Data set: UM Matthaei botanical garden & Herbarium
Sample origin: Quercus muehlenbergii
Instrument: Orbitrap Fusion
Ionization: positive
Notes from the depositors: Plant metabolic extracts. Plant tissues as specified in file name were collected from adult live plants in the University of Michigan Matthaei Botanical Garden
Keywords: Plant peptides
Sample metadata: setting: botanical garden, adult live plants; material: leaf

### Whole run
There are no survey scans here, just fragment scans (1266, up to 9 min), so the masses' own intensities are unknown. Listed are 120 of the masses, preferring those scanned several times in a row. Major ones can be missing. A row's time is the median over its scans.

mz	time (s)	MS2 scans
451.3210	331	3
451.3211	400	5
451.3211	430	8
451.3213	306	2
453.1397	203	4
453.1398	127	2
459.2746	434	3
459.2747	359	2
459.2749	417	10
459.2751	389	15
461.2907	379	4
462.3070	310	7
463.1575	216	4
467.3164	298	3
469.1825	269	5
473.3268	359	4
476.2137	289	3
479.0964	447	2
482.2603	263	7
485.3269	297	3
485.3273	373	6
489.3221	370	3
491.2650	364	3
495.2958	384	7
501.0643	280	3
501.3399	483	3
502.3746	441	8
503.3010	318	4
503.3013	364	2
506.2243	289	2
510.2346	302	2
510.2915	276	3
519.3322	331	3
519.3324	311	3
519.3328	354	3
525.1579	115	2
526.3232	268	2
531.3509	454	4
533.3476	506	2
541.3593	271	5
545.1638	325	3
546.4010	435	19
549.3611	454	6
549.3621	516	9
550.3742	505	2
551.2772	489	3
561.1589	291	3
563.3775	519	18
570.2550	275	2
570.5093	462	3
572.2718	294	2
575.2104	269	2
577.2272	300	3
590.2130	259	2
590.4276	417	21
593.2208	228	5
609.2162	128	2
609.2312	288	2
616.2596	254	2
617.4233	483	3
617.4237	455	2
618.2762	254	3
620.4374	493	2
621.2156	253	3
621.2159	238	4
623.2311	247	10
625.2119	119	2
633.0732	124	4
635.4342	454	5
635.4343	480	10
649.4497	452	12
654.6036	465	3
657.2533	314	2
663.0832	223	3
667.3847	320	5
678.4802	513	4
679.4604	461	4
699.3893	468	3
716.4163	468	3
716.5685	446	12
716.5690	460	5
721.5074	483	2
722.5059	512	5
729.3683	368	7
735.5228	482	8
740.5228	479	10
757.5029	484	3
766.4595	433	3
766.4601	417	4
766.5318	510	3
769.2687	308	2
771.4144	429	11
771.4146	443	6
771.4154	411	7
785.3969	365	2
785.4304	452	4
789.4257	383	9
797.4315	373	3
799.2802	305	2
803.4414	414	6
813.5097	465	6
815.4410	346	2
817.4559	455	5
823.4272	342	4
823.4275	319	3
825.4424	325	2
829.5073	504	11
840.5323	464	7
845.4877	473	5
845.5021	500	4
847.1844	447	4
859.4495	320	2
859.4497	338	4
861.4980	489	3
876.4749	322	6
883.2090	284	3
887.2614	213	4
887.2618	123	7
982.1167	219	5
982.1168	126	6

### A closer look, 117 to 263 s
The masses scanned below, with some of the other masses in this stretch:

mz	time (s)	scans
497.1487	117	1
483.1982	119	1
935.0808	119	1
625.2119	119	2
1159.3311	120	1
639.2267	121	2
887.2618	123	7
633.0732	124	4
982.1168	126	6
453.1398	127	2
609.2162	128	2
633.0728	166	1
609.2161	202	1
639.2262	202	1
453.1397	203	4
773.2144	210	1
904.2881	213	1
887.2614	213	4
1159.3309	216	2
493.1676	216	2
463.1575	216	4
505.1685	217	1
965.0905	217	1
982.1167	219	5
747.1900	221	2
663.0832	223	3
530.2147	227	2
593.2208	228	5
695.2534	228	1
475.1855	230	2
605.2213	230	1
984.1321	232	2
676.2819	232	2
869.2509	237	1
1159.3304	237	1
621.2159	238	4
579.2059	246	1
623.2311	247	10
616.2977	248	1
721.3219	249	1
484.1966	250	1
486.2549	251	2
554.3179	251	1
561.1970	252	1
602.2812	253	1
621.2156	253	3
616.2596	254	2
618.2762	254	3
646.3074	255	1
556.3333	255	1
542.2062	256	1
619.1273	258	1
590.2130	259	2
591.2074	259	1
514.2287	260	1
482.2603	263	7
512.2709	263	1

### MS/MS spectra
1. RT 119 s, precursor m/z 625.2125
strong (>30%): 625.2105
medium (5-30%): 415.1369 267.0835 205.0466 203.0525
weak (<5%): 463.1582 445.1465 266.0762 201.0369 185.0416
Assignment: Ion C27H38NaO15+, likely [M+Na]+ of C27H38O15; structure open.
Chance of each structure for C27H38O15 [M+Na]+:
COc1cc(C(OC2OC(CO)C(O)C(O)C2O)C(CO)Oc2c(OC)cc(C(O)C(O)CO)cc2OC)ccc1O (in silico), p=0.16
none of these, p=0.84
Annotated peaks:
185.0416 C6H10NaO5+
201.0369 C6H10NaO6+
203.0525 C6H12NaO6+
205.0466 C9H10NaO4+
266.0762 C11H15NaO6+•
267.0835 C11H16NaO6+
415.1369 C20H24NaO8+
445.1465 C21H26NaO9+ loss of C6H12O6
463.1582 C21H28NaO10+ loss of C6H10O5
625.2105 precursor

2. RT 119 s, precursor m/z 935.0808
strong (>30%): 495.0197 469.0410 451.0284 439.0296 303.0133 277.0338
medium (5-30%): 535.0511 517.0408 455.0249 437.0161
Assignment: Ion C41H27O26+, likely [M+H]+ of C41H26O26; structure open. Likely class: Tannins.
Chance of each structure for C41H26O26 [M+H]+:
Castalagin, O=C1OCC2OC(=O)c3cc(O)c(O)c(O)c3-c3c(O)c(O)c(O)c4c3C(=O)OC(C2OC(=O)c2cc(O)c(O)c(O)c2-c2c1cc(O)c(O)c2O)C1OC(=O)c2c-4c(O)c(O)c(O)c2C1O, p=0.48
O=C1OCC2OC(=O)c3cc(O)c(O)c(O)c3-c3c(O)c(O)c(O)c4c3C(=O)OC(C2OC(=O)c2cc(O)c(O)c(O)c2-c2cc1c(O)c(O)c2O)C1OC(=O)c2c-4c(O)c(O)c(O)c2C1O, p=0.06
O=C1OC2C(COC(=O)c3cc(O)c(O)c(O)c3-c3cc1c(O)c(O)c3O)OC(=O)c1cc(O)c(O)c(O)c1-c1c(O)c(O)c(O)c3c1C(=O)OC2C1OC(=O)c2c-3c(O)c(O)c(O)c2C1O, p=0.04
none of these, p=0.42
Annotated peaks:
277.0338 C13H9O7+
439.0296 C21H11O11+
455.0249 C21H11O12+
469.0410 C22H13O12+
535.0511 C26H15O13+

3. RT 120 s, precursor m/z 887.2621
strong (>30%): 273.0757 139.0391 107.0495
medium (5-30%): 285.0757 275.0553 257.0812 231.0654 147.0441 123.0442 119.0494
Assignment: Composition C42H47O21+; not identified further. Likely class: Flavonoids.
Annotated peaks:
107.0495 C7H7O+
119.0494 C8H7O+
123.0442 C7H7O2+
139.0391 C7H7O3+
147.0441 C9H7O2+
231.0654 C13H11O4+
257.0812 C15H13O4+
273.0757 C15H13O5+
275.0553 C14H11O6+
285.0757 C16H13O5+

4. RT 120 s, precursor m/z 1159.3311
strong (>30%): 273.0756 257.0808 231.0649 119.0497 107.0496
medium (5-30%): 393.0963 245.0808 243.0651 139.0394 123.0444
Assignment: Ion C57H59O26+, likely [M+H]+ of C57H58O26; structure open.
Annotated peaks:
107.0496 C7H7O+
119.0497 C8H7O+
123.0444 C7H7O2+
139.0394 C7H7O3+
231.0649 C13H11O4+
243.0651 C14H11O4+
245.0808 C14H13O4+
257.0808 C15H13O4+
273.0756 C15H13O5+
393.0963 C22H17O7+

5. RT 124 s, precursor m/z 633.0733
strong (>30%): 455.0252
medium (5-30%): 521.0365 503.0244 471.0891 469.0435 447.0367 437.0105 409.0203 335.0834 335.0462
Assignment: Best ion formula, uncertain: C27H21O18+.
Annotated peaks:
455.0252 C21H11O12+ loss of C6H10O6
521.0365 C25H13O13+

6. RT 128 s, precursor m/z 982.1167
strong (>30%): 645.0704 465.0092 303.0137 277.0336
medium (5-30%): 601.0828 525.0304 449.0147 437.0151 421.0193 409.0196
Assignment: Ion C42H32NO27+, likely [M+NH4]+ of C42H28O27; structure open. Likely class: Tannins.
Annotated peaks:
277.0336 C13H9O7+
601.0828 C27H21O16+

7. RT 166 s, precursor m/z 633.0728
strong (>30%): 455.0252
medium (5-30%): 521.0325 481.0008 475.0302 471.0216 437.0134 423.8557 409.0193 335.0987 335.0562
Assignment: Best ion formula, uncertain: C27H21O18+.
Annotated peaks:
335.0562 C19H11O6+
455.0252 C21H11O12+ loss of C6H10O6
471.0216 C21H11O13+ loss of C6H10O5

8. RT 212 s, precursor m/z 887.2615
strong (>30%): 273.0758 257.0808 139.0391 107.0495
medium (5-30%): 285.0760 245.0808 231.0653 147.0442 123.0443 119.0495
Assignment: Composition C42H47O21+; not identified further. Likely class: Flavonoids.
Annotated peaks:
107.0495 C7H7O+
119.0495 C8H7O+
123.0443 C7H7O2+
139.0391 C7H7O3+
147.0442 C9H7O2+
231.0653 C13H11O4+
245.0808 C14H13O4+
257.0808 C15H13O4+
273.0758 C15H13O5+
285.0760 C16H13O5+

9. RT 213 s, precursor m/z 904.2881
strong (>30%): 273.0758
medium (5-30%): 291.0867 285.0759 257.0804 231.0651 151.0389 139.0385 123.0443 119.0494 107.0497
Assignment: Ion C42H50NO21+, likely [M+NH4]+ of C42H46O21; structure open. Likely class: Flavonoids.
Annotated peaks:
107.0497 C7H7O+
119.0494 C8H7O+
123.0443 C7H7O2+
139.0385 C7H7O3+
151.0389 C8H7O3+
231.0651 C13H11O4+
257.0804 C15H13O4+
273.0758 C15H13O5+
285.0759 C16H13O5+
291.0867 C15H15O6+

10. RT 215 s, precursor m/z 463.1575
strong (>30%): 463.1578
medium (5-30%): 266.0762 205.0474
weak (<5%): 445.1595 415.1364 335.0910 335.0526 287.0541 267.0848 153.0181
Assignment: [M+Na]+ of C21H28O10; best candidate, uncertain: COc1cc(C(O)C(CO)Oc2c(OC)cc(C(O)C(O)CO)cc2OC)ccc1O.
Chance of each structure for C21H28O10 [M+Na]+:
COc1cc(C(O)C(CO)Oc2c(OC)cc(C(O)C(O)CO)cc2OC)ccc1O, p=0.59
none of these, p=0.41
Annotated peaks:
153.0181 C7H5O4+
205.0474 C9H10NaO4+
266.0762 C11H15NaO6+•
267.0848 C11H16NaO6+ loss of C10H12O4
287.0541 C13H12NaO6+ loss of C8H16O4
415.1364 C20H24NaO8+ loss of CH4O2
463.1578 precursor

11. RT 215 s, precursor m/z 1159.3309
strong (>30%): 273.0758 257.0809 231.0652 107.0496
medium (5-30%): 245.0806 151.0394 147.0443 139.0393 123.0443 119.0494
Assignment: Ion C57H59O26+, likely [M+H]+ of C57H58O26; structure open.
Annotated peaks:
107.0496 C7H7O+
119.0494 C8H7O+
123.0443 C7H7O2+
139.0393 C7H7O3+
147.0443 C9H7O2+
151.0394 C8H7O3+
231.0652 C13H11O4+
245.0806 C14H13O4+
257.0809 C15H13O4+
273.0758 C15H13O5+

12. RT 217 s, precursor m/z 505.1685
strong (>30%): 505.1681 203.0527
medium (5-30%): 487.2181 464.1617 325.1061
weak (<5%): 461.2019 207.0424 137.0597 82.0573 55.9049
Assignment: Ion C23H30NaO11+, likely [M+Na]+ of C23H30O11; structure open.
Annotated peaks:
137.0597 C8H9O2+
203.0527 C6H12NaO6+
325.1061 C17H18NaO5+ loss of C6H12O6
505.1681 precursor

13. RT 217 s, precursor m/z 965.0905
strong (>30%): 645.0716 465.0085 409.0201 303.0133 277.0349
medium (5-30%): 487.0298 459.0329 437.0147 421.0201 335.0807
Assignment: Ion C42H29O27+, likely [M+H]+ of C42H28O27; structure open. Likely class: Tannins.
Annotated peaks:
277.0349 C13H9O7+
645.0716 C28H21O18+

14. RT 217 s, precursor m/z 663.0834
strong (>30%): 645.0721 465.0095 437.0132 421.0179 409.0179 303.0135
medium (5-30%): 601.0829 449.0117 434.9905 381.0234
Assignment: Ion C28H23O19+, likely [M+H]+ of C28H22O19; structure open.
Annotated peaks:
601.0829 C27H21O16+ loss of CH2O3
645.0721 C28H21O18+ loss of H2O

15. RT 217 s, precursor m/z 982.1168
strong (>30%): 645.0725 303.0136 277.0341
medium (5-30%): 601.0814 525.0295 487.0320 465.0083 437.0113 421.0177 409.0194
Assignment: Comes out with scan 13, and together they fit one molecule, C42H28O27, as [M+H]+ there and [M+NH4]+ here. The ion is then C42H32NO27+.
Annotated peaks:
277.0341 C13H9O7+
601.0814 C27H21O16+
645.0725 C28H21O18+

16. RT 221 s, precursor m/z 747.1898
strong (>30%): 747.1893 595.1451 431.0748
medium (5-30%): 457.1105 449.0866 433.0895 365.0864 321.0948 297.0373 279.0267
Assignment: Ion C36H36NaO16+, likely [M+Na]+ of C36H36O16; structure open. Likely class: Flavonoids.
Chance of each structure for C36H36O16 [M+Na]+:
CC1OC(OC2C(c3ccc(O)c(O)c3)Oc3cc(O)cc(O)c3C2c2c(O)cc(O)c3c2OC(c2ccc(O)c(O)c2)C(O)C3)C(O)C(O)C1O, p=0.10
none of these, p=0.90
Annotated peaks:
279.0267 C14H8NaO5+
297.0373 C14H10NaO6+
321.0948 C14H18NaO7+
433.0895 C22H18NaO8+
457.1105 C21H22NaO10+
747.1893 precursor

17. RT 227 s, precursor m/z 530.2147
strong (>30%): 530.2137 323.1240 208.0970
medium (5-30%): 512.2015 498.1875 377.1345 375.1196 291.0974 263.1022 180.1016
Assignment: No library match. Candidate ion formulas, none certain: C26H32N3O9+ 0.10. Neutral losses: CH4O to 498.1875.

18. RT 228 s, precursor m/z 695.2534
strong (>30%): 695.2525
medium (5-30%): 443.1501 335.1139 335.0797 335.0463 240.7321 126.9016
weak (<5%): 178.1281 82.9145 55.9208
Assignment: Best ion formula, uncertain: C31H44NaO16+. Another ion of the same compound would help confirm this.

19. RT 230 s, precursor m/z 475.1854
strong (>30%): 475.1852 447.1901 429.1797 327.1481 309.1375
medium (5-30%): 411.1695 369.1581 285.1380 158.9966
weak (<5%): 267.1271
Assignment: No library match. Formula: undetermined. Neutral losses: CO to 447.1901, CH2O2 to 429.1797.

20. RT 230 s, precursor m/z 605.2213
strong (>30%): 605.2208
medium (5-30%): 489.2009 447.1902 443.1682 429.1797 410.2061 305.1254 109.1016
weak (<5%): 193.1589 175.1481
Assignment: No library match. Formula: undetermined. Neutral losses: C6H10O5 to 443.1682. Fragments with one fitting formula: 109.1016 C8H13+.

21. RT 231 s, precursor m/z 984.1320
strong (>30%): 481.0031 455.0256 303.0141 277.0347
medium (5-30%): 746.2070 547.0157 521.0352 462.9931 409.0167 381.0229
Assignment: Ion C42H34NO27+, likely [M+NH4]+ of C42H30O27; structure open. Likely class: Tannins.
Annotated peaks:
277.0347 C13H9O7+
455.0256 C21H11O12+

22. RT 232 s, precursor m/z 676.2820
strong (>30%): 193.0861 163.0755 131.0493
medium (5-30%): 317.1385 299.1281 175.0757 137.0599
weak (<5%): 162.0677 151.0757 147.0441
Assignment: Ion C30H46NO16+, likely [M+NH4]+ of C30H42O16; structure open.
Annotated peaks:
131.0493 C9H7O+
137.0599 C8H9O2+
147.0441 C9H7O2+
151.0757 C9H11O2+
163.0755 C10H11O2+
175.0757 C11H11O2+
193.0861 C11H13O3+
299.1281 C18H19O4+
317.1385 C18H21O5+

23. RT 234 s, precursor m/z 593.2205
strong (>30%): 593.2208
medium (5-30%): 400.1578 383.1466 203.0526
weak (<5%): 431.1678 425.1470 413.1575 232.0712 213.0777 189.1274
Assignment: Best ion formula, uncertain: C27H38NaO13+.
Chance of each structure for C27H38O13 [M+Na]+:
Rourinoside, COc1cc(C(OC2OC(CO)C(O)C(O)C2O)C(CO)Oc2c(OC)cc(CCCO)cc2OC)ccc1O, p=0.14
none of these, p=0.86
Annotated peaks:
189.1274 C13H17O+
203.0526 C6H12NaO6+
232.0712 C11H13NaO4+•
383.1466 C20H24NaO6+
413.1575 C21H26NaO7+ loss of C6H12O6
425.1470 C20H25O10+ loss of C7H13NaO3
431.1678 C21H28NaO8+ loss of C6H10O5
593.2208 precursor

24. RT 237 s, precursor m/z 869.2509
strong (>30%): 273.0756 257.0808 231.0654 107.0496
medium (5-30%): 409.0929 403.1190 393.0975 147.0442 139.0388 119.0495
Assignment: Ion C42H45O20+, likely [M+H]+ of C42H44O20; structure open.
Annotated peaks:
107.0496 C7H7O+
119.0495 C8H7O+
139.0388 C7H7O3+
147.0442 C9H7O2+
231.0654 C13H11O4+
257.0808 C15H13O4+
273.0756 C15H13O5+
393.0975 C22H17O7+
403.1190 C24H19O6+
409.0929 C22H17O8+

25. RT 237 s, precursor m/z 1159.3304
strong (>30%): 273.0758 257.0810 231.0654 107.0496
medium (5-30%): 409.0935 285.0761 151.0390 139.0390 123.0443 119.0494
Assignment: Ion C57H59O26+, likely [M+H]+ of C57H58O26; structure open.
Annotated peaks:
107.0496 C7H7O+
119.0494 C8H7O+
123.0443 C7H7O2+
139.0390 C7H7O3+
151.0390 C8H7O3+
231.0654 C13H11O4+
257.0810 C15H13O4+
273.0758 C15H13O5+
285.0761 C16H13O5+
409.0935 C22H17O8+

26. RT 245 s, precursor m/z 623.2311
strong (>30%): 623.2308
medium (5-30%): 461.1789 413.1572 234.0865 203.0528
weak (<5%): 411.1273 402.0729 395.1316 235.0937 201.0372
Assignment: Ion C28H40NaO14+, likely [M+Na]+ of C28H40O14; structure open. Likely class: Lignan glycosides.
Chance of each structure for C28H40O14 [M+Na]+:
COc1cc(C(OC2OC(CO)C(O)C(O)C2O)C(CO)Oc2c(OC)cc(CCCO)cc2OC)cc(OC)c1O (in silico), p=0.19
none of these, p=0.81
Annotated peaks:
201.0372 C6H10NaO6+
203.0528 C6H12NaO6+
234.0865 C11H15NaO4+•
235.0937 C11H16NaO4+
395.1316 C17H24NaO9+
413.1572 C21H26NaO7+
461.1789 C22H30NaO9+ loss of C6H10O5
623.2308 precursor

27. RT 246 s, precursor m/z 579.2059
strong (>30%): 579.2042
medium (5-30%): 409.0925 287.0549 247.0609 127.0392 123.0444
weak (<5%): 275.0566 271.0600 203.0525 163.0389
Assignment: Ion C26H36NaO13+, likely [M+Na]+ of C26H36O13; structure open. A better scan would help confirm this.
Annotated peaks:
123.0444 C7H7O2+
127.0392 C6H7O3+
163.0389 C9H7O3+
203.0525 C6H12NaO6+
247.0609 C13H11O5+
271.0600 C15H11O5+
275.0566 C14H11O6+
287.0549 C15H11O6+
579.2042 precursor

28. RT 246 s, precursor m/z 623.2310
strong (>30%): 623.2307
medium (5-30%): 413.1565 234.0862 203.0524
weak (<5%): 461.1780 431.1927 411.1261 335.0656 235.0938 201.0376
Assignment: Ion C28H40NaO14+, likely [M+Na]+ of C28H40O14; structure open. Likely class: Lignan glycosides.
Chance of each structure for C28H40O14 [M+Na]+:
COc1cc(C(OC2OC(CO)C(O)C(O)C2O)C(CO)Oc2c(OC)cc(CCCO)cc2OC)cc(OC)c1O (in silico), p=0.19
none of these, p=0.81
Annotated peaks:
201.0376 C6H10NaO6+
203.0524 C6H12NaO6+
234.0862 C11H15NaO4+•
235.0938 C11H16NaO4+
411.1261 C17H24NaO10+
413.1565 C21H26NaO7+
431.1927 C20H31O10+ loss of C8H9NaO4
461.1780 C22H30NaO9+ loss of C6H10O5
623.2307 precursor

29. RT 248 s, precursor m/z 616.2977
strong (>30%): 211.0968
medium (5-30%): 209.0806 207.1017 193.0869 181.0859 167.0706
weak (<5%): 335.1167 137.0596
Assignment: Best ion formula, uncertain: C29H46NO13+. A better scan would help confirm this.
Annotated peaks:
167.0706 C9H11O3+
181.0859 C10H13O3+
193.0869 C11H13O3+
207.1017 C12H15O3+
209.0806 C11H13O4+
211.0968 C11H15O4+

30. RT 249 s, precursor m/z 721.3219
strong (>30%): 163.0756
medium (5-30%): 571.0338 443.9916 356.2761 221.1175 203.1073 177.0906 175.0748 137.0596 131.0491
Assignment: Composition C40H49O12+; not identified further.
Chance of each structure:
Dihydrodehydrodiconiferyl alcohol, COc1cc(C2Oc3c(OC)cc(CCCO)cc3C2CO)ccc1O as [2M+H]+, p=0.12
COc1cc(CC(CO)C(COCC2C(c3ccc(O)c(OC)c3)OC(c3ccc(O)c(OC)c3)C2CO)Cc2ccc(O)c(OC)c2)ccc1O as [M+H]+, p=0.08
none of these, p=0.80
Annotated peaks:
131.0491 C9H7O+
137.0596 C8H9O2+
163.0756 C10H11O2+
175.0748 C11H11O2+
177.0906 C11H13O2+
203.1073 C13H15O2+
221.1175 C13H17O3+

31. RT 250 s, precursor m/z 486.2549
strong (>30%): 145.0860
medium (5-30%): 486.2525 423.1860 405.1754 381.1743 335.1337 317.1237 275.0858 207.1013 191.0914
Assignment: Ion C20H40NO12+, likely [M+NH4]+ of C20H36O12; structure open. Likely class: Organooxygen compounds.
Annotated peaks:
145.0860 C7H13O3+
191.0914 C8H15O5+
207.1013 C12H15O3+
381.1743 C16H29O10+ loss of C4H11NO2
405.1754 C18H29O10+
423.1860 C18H31O11+
486.2525 precursor

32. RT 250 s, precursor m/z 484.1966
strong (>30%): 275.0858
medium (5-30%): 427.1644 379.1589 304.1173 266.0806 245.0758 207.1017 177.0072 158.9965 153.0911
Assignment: Composition C26H30NO8+; not identified further. A better scan would help confirm this. Some main peaks are unassigned, so the spectrum may be mixed.

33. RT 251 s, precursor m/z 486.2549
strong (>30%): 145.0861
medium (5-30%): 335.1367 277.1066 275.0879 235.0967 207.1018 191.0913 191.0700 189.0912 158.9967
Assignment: Ion C20H40NO12+, likely [M+NH4]+ of C20H36O12; structure open. Likely class: Organooxygen compounds.
Annotated peaks:
145.0861 C7H13O3+
189.0912 C12H13O2+
191.0700 C11H11O3+
191.0913 C8H15O5+
207.1018 C12H15O3+
235.0967 C13H15O4+

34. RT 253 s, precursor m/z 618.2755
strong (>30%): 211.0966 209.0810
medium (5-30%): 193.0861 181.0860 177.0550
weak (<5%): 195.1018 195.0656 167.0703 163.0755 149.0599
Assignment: Ion C28H44NO14+, likely [M+NH4]+ of C28H40O14; structure open. Likely class: Lignan glycosides.
Chance of each structure for C28H40O14 [M+NH4]+:
COc1cc(C(OC2OC(CO)C(O)C(O)C2O)C(CO)Oc2c(OC)cc(CCCO)cc2OC)cc(OC)c1O (in silico), p=0.06
COc1cc(CCCO)cc(OC)c1OC(CO)C(O)c1cc(OC)c(OC2OC(CO)C(O)C(O)C2O)c(OC)c1 (in silico), p=0.04
COc1cc(C(O)C(COC2OC(CO)C(O)C(O)C2O)Oc2c(OC)cc(CCCO)cc2OC)cc(OC)c1O (in silico), p=0.03
none of these, p=0.87
Annotated peaks:
177.0550 C10H9O3+
181.0860 C10H13O3+
193.0861 C11H13O3+
209.0810 C11H13O4+
211.0966 C11H15O4+

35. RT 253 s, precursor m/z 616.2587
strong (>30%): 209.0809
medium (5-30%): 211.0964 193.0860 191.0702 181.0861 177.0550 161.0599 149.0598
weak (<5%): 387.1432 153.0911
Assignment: [M+NH4]+ of C28H38O14; a weak lead is COc1cc(C=CCO)cc(OC)c1OC(CO)C(O)c1cc(OC)c(OC2OC(CO)C(O)C(O)C2O)c(OC)c1 or something close to it. Likely class: Lignan glycosides.
Chance of each structure for C28H38O14 [M+NH4]+:
COc1cc(C=CCO)cc(OC)c1OC(CO)C(O)c1cc(OC)c(OC2OC(CO)C(O)C(O)C2O)c(OC)c1, p=0.11
COc1cc(C(O)C(COC2OC(CO)C(O)C(O)C2O)Oc2c(OC)cc(C=CCO)cc2OC)cc(OC)c1O, p=0.09
COc1cc(C(O)C(CO)Oc2c(OC)cc(C=CCOC3OC(CO)C(O)C(O)C3O)cc2OC)cc(OC)c1O, p=0.04
COc1cc(C(O)C(COC2C(O)OC(CO)C(O)C2O)Oc2c(OC)cc(C=CCO)cc2OC)cc(OC)c1O, p=0.03
none of these, p=0.73
Annotated peaks:
149.0598 C9H9O2+
161.0599 C10H9O2+
177.0550 C10H9O3+
181.0861 C10H13O3+
191.0702 C11H11O3+
193.0860 C11H13O3+
209.0809 C11H13O4+
211.0964 C11H15O4+

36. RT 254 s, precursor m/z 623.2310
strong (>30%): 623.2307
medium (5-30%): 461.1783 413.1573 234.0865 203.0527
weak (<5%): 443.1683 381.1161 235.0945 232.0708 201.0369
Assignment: Ion C28H40NaO14+, likely [M+Na]+ of C28H40O14; structure open. Likely class: Lignan glycosides.
Chance of each structure for C28H40O14 [M+Na]+:
COc1cc(C(OC2OC(CO)C(O)C(O)C2O)C(CO)Oc2c(OC)cc(CCCO)cc2OC)cc(OC)c1O (in silico), p=0.19
none of these, p=0.81
Annotated peaks:
201.0369 C6H10NaO6+
203.0527 C6H12NaO6+
232.0708 C11H13NaO4+•
234.0865 C11H15NaO4+•
235.0945 C11H16NaO4+
381.1161 C16H22NaO9+
413.1573 C21H26NaO7+
443.1683 C22H28NaO8+ loss of C6H12O6
461.1783 C22H30NaO9+ loss of C6H10O5
623.2307 precursor

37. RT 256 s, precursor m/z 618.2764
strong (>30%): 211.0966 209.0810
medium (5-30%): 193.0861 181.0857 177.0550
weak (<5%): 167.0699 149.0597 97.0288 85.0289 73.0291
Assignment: Ion C28H44NO14+, likely [M+NH4]+ of C28H40O14; structure open. Likely class: Lignan glycosides.
Chance of each structure for C28H40O14 [M+NH4]+:
COc1cc(C(OC2OC(CO)C(O)C(O)C2O)C(CO)Oc2c(OC)cc(CCCO)cc2OC)cc(OC)c1O (in silico), p=0.06
COc1cc(CCCO)cc(OC)c1OC(CO)C(O)c1cc(OC)c(OC2OC(CO)C(O)C(O)C2O)c(OC)c1 (in silico), p=0.04
COc1cc(C(O)C(COC2OC(CO)C(O)C(O)C2O)Oc2c(OC)cc(CCCO)cc2OC)cc(OC)c1O (in silico), p=0.03
none of these, p=0.87
Annotated peaks:
177.0550 C10H9O3+
181.0857 C10H13O3+
193.0861 C11H13O3+
209.0810 C11H13O4+
211.0966 C11H15O4+

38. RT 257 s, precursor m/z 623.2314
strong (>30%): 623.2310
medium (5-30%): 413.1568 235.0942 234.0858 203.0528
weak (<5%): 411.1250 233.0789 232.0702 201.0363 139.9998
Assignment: Ion C28H40NaO14+, likely [M+Na]+ of C28H40O14; structure open. Likely class: Lignan glycosides.
Chance of each structure for C28H40O14 [M+Na]+:
COc1cc(C(OC2OC(CO)C(O)C(O)C2O)C(CO)Oc2c(OC)cc(CCCO)cc2OC)cc(OC)c1O (in silico), p=0.19
none of these, p=0.81
Annotated peaks:
201.0363 C6H10NaO6+
203.0528 C6H12NaO6+
232.0702 C11H13NaO4+•
233.0789 C11H14NaO4+
234.0858 C11H15NaO4+•
235.0942 C11H16NaO4+
411.1250 C17H24NaO10+
413.1568 C21H26NaO7+
623.2310 precursor

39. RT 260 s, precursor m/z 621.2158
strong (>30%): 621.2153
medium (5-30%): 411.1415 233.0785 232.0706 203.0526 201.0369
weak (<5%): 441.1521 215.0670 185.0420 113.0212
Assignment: Appears at about the same time as scan 35, and the two masses fit one molecule, C28H38O14, as [M+NH4]+ there and [M+Na]+ here. That would make the ion C28H38NaO14+.
Chance of each structure for C28H38O14 [M+Na]+:
COc1cc(C(OC2OC(CO)C(O)C(O)C2O)C(CO)Oc2c(OC)cc(C=CCO)cc2OC)cc(OC)c1O, p=0.49
COc1cc(C(O)C(COC2OC(CO)C(O)C(O)C2O)Oc2c(OC)cc(CC=CO)cc2OC)cc(OC)c1O, p=0.10
COc1cc(C(O)C(COC2C(O)OC(CO)C(O)C2O)Oc2c(OC)cc(C=CCO)cc2OC)cc(OC)c1O, p=0.04
none of these, p=0.37
Annotated peaks:
113.0212 C3H6NaO3+
185.0420 C6H10NaO5+
201.0369 C6H10NaO6+
203.0526 C6H12NaO6+
232.0706 C11H13NaO4+•
233.0785 C11H14NaO4+
411.1415 C21H24NaO7+
441.1521 C22H26NaO8+ loss of C6H12O6
621.2153 precursor

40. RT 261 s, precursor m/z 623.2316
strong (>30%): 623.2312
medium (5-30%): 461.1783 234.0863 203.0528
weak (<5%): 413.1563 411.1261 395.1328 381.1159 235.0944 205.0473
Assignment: Ion C28H40NaO14+, likely [M+Na]+ of C28H40O14; structure open. Likely class: Lignan glycosides.
Chance of each structure for C28H40O14 [M+Na]+:
COc1cc(CCCO)cc(OC)c1OC(CO)C(O)c1cc(OC)c(OC2OC(CO)C(O)C(O)C2O)c(OC)c1 (in silico), p=0.16
none of these, p=0.84
Annotated peaks:
203.0528 C6H12NaO6+
205.0473 C9H10NaO4+
234.0863 C11H15NaO4+•
235.0944 C11H16NaO4+
381.1159 C16H22NaO9+
411.1261 C17H24NaO10+
413.1563 C21H26NaO7+
461.1783 C22H30NaO9+ loss of C6H10O5
623.2312 precursor

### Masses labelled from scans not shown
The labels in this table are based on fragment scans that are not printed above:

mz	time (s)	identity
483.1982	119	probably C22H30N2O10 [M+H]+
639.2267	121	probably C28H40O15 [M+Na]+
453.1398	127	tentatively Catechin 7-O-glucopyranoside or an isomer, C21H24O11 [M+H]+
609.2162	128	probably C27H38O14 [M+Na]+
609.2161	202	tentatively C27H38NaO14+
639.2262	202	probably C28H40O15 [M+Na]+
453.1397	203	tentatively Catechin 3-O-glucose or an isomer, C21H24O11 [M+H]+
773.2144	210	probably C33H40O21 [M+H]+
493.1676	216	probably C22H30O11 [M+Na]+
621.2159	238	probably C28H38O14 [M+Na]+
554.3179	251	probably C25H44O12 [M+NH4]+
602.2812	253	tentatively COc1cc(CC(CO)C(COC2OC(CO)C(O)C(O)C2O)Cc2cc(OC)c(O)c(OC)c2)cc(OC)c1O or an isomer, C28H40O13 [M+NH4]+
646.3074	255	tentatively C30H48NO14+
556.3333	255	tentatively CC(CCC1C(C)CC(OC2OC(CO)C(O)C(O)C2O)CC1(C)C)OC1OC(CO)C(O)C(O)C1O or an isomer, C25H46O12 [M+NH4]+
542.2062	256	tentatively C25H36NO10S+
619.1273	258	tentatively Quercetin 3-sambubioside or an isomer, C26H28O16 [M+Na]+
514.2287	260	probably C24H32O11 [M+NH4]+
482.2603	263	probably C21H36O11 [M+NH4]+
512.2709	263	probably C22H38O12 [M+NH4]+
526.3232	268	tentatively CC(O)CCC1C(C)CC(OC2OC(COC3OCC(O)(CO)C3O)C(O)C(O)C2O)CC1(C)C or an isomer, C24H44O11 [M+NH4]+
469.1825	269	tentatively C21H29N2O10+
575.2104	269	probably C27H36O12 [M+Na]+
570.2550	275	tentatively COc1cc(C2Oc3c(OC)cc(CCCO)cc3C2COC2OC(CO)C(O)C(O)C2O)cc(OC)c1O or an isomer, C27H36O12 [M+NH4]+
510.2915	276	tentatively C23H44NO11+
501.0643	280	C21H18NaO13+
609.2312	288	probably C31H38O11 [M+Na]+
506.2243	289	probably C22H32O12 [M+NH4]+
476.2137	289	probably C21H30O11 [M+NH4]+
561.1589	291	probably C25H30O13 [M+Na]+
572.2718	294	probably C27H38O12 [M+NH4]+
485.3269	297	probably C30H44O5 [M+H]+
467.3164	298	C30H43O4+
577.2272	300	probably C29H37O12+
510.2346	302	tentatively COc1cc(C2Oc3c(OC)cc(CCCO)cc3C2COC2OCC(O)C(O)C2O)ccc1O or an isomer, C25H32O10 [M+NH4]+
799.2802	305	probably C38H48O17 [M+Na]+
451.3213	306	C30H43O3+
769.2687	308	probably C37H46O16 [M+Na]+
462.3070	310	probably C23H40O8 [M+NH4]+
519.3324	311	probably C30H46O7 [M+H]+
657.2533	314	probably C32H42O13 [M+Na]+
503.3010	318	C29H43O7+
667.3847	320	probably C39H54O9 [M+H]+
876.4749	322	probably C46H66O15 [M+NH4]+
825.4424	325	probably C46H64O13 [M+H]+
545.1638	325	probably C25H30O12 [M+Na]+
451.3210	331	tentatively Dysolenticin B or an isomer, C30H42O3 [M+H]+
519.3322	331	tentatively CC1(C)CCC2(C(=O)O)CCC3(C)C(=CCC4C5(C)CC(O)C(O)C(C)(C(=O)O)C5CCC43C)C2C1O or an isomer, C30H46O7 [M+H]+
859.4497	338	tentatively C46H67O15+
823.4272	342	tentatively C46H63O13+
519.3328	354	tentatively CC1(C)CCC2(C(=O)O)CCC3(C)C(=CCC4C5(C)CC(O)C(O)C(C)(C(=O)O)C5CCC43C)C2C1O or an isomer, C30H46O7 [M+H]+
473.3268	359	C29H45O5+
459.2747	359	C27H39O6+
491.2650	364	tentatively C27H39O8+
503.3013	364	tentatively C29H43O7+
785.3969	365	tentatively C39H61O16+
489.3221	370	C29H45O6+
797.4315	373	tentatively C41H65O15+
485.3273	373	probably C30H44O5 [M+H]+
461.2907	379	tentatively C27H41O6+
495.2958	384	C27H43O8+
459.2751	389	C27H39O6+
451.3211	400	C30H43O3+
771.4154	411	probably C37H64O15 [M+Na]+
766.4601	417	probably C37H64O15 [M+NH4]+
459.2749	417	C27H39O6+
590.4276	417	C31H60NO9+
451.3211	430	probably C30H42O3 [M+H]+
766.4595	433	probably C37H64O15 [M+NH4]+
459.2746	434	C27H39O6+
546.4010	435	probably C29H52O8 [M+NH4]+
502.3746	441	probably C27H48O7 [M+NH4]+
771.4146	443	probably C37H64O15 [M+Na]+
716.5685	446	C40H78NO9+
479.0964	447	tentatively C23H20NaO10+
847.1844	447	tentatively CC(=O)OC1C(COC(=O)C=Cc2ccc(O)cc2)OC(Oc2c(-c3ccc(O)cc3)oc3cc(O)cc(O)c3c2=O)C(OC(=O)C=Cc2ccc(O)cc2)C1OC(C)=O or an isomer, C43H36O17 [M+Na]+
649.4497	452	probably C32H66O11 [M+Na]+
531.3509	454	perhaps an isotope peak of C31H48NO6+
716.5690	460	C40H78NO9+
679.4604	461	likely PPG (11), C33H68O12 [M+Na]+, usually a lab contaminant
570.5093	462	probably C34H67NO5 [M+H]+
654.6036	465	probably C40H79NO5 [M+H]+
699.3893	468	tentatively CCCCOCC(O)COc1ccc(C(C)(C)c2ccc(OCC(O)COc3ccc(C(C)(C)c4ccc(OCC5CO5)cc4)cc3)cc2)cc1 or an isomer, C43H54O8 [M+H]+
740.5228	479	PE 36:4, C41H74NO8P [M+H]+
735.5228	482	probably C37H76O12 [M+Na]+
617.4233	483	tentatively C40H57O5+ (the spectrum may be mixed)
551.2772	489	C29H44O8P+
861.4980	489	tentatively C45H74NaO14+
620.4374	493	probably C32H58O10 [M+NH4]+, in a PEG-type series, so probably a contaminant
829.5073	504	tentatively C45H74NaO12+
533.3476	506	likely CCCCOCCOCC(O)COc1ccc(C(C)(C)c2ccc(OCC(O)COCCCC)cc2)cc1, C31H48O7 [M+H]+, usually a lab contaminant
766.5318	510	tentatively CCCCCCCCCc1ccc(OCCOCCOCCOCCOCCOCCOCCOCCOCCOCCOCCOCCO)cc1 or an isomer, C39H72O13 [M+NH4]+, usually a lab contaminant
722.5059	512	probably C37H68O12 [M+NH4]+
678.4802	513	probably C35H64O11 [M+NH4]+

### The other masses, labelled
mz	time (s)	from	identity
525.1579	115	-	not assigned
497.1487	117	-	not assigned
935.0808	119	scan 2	probably C41H26O26 [M+H]+
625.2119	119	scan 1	probably C27H38O15 [M+Na]+
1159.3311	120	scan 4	probably C57H58O26 [M+H]+
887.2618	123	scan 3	C42H47O21+
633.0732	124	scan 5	tentatively C27H21O18+
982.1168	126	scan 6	probably C42H28O27 [M+NH4]+
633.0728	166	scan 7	tentatively C27H21O18+
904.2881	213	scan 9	probably C42H46O21 [M+NH4]+
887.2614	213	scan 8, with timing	probably [M+H]+ of the molecule that gives 904.2881 (C42H46O21)
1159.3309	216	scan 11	probably C57H58O26 [M+H]+
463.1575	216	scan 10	tentatively COc1cc(C(O)C(CO)Oc2c(OC)cc(C(O)C(O)CO)cc2OC)ccc1O, C21H28O10 [M+Na]+
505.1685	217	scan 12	probably C23H30O11 [M+Na]+
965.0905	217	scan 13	probably C42H28O27 [M+H]+
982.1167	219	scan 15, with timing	probably [M+NH4]+ of the molecule that gives 965.0905 (C42H28O27)
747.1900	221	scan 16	probably C36H36O16 [M+Na]+
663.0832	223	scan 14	probably C28H22O19 [M+H]+
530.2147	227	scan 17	not assigned
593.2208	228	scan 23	tentatively C27H38NaO13+
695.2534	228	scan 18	tentatively C31H44NaO16+
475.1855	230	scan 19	not assigned
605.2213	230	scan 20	not assigned
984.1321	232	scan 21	probably C42H30O27 [M+NH4]+
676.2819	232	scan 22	probably C30H42O16 [M+NH4]+
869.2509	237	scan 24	probably C42H44O20 [M+H]+
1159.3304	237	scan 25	probably C57H58O26 [M+H]+
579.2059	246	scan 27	probably C26H36O13 [M+Na]+
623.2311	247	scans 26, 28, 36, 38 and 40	probably C28H40O14 [M+Na]+
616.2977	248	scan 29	tentatively C29H46NO13+
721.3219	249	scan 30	C40H49O12+
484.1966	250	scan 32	probably C26H30NO8+ (the spectrum may be mixed)
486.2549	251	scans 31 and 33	probably C20H36O12 [M+NH4]+
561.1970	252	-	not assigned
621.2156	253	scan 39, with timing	probably [M+Na]+ of the molecule that gives 616.2596 (C28H38O14)
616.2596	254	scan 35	tentatively COc1cc(C=CCO)cc(OC)c1OC(CO)C(O)c1cc(OC)c(OC2OC(CO)C(O)C(O)C2O)c(OC)c1 or an isomer, C28H38O14 [M+NH4]+
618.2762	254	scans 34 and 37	probably C28H40O14 [M+NH4]+
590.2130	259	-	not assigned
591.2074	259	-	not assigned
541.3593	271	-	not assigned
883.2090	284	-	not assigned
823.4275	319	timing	probably [M+H-2H2O]+ of the molecule that gives 876.4749 (C46H66O15)
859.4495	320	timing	probably [M+H]+ of the molecule that gives 876.4749 (C46H66O15)
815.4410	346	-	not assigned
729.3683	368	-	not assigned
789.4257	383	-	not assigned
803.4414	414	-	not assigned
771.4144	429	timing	probably [M+Na]+ of the molecule that gives 766.4595 (C37H64O15)
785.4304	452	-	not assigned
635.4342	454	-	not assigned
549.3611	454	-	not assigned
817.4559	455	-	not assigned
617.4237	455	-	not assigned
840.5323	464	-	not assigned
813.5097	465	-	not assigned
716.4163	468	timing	probably [M+NH4]+ of the molecule that gives 699.3893 (C43H54O8)
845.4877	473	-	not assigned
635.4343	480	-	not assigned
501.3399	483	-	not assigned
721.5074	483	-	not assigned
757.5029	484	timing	probably [M+2Na-H]+ of the molecule that gives 735.5228 (C37H76O12)
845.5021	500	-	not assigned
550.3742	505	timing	probably [M+NH4]+ of the molecule that gives 533.3476 (C31H48O7), usually a lab contaminant
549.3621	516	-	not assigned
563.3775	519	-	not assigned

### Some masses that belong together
- At 213 s, 2 masses probably come from one molecule, C42H46O21: 904.2881 [M+NH4]+ and 887.2614 [M+H]+.
- At 217 s, 2 masses probably come from one molecule, C42H28O27: 965.0905 [M+H]+ and 982.1167 [M+NH4]+.
- At 254 s, 2 masses probably come from one molecule, tentatively COc1cc(C=CCO)cc(OC)c1OC(CO)C(O)c1cc(OC)c(OC2OC(CO)C(O)C(O)C2O)c(OC)c1 or an isomer (C28H38O14): 616.2596 [M+NH4]+ and 621.2156 [M+Na]+.
- At 322 s, 3 masses probably come from one molecule, C46H66O15: 876.4749 [M+NH4]+, 859.4495 [M+H]+ and 823.4275 [M+H-2H2O]+.
- At 433 s, 2 masses probably come from one molecule, C37H64O15: 766.4595 [M+NH4]+ and 771.4144 [M+Na]+.
- At 468 s, 2 masses probably come from one molecule, tentatively CCCCOCC(O)COc1ccc(C(C)(C)c2ccc(OCC(O)COc3ccc(C(C)(C)c4ccc(OCC5CO5)cc4)cc3)cc2)cc1 or an isomer (C43H54O8): 699.3893 [M+H]+ and 716.4163 [M+NH4]+.
- At 482 s, 2 masses probably come from one molecule, C37H76O12: 735.5228 [M+Na]+ and 757.5029 [M+2Na-H]+.
- At 506 s, 2 masses probably come from one molecule, likely CCCCOCCOCC(O)COc1ccc(C(C)(C)c2ccc(OCC(O)COCCCC)cc2)cc1 (C31H48O7), usually a lab contaminant: 533.3476 [M+H]+ and 550.3742 [M+NH4]+.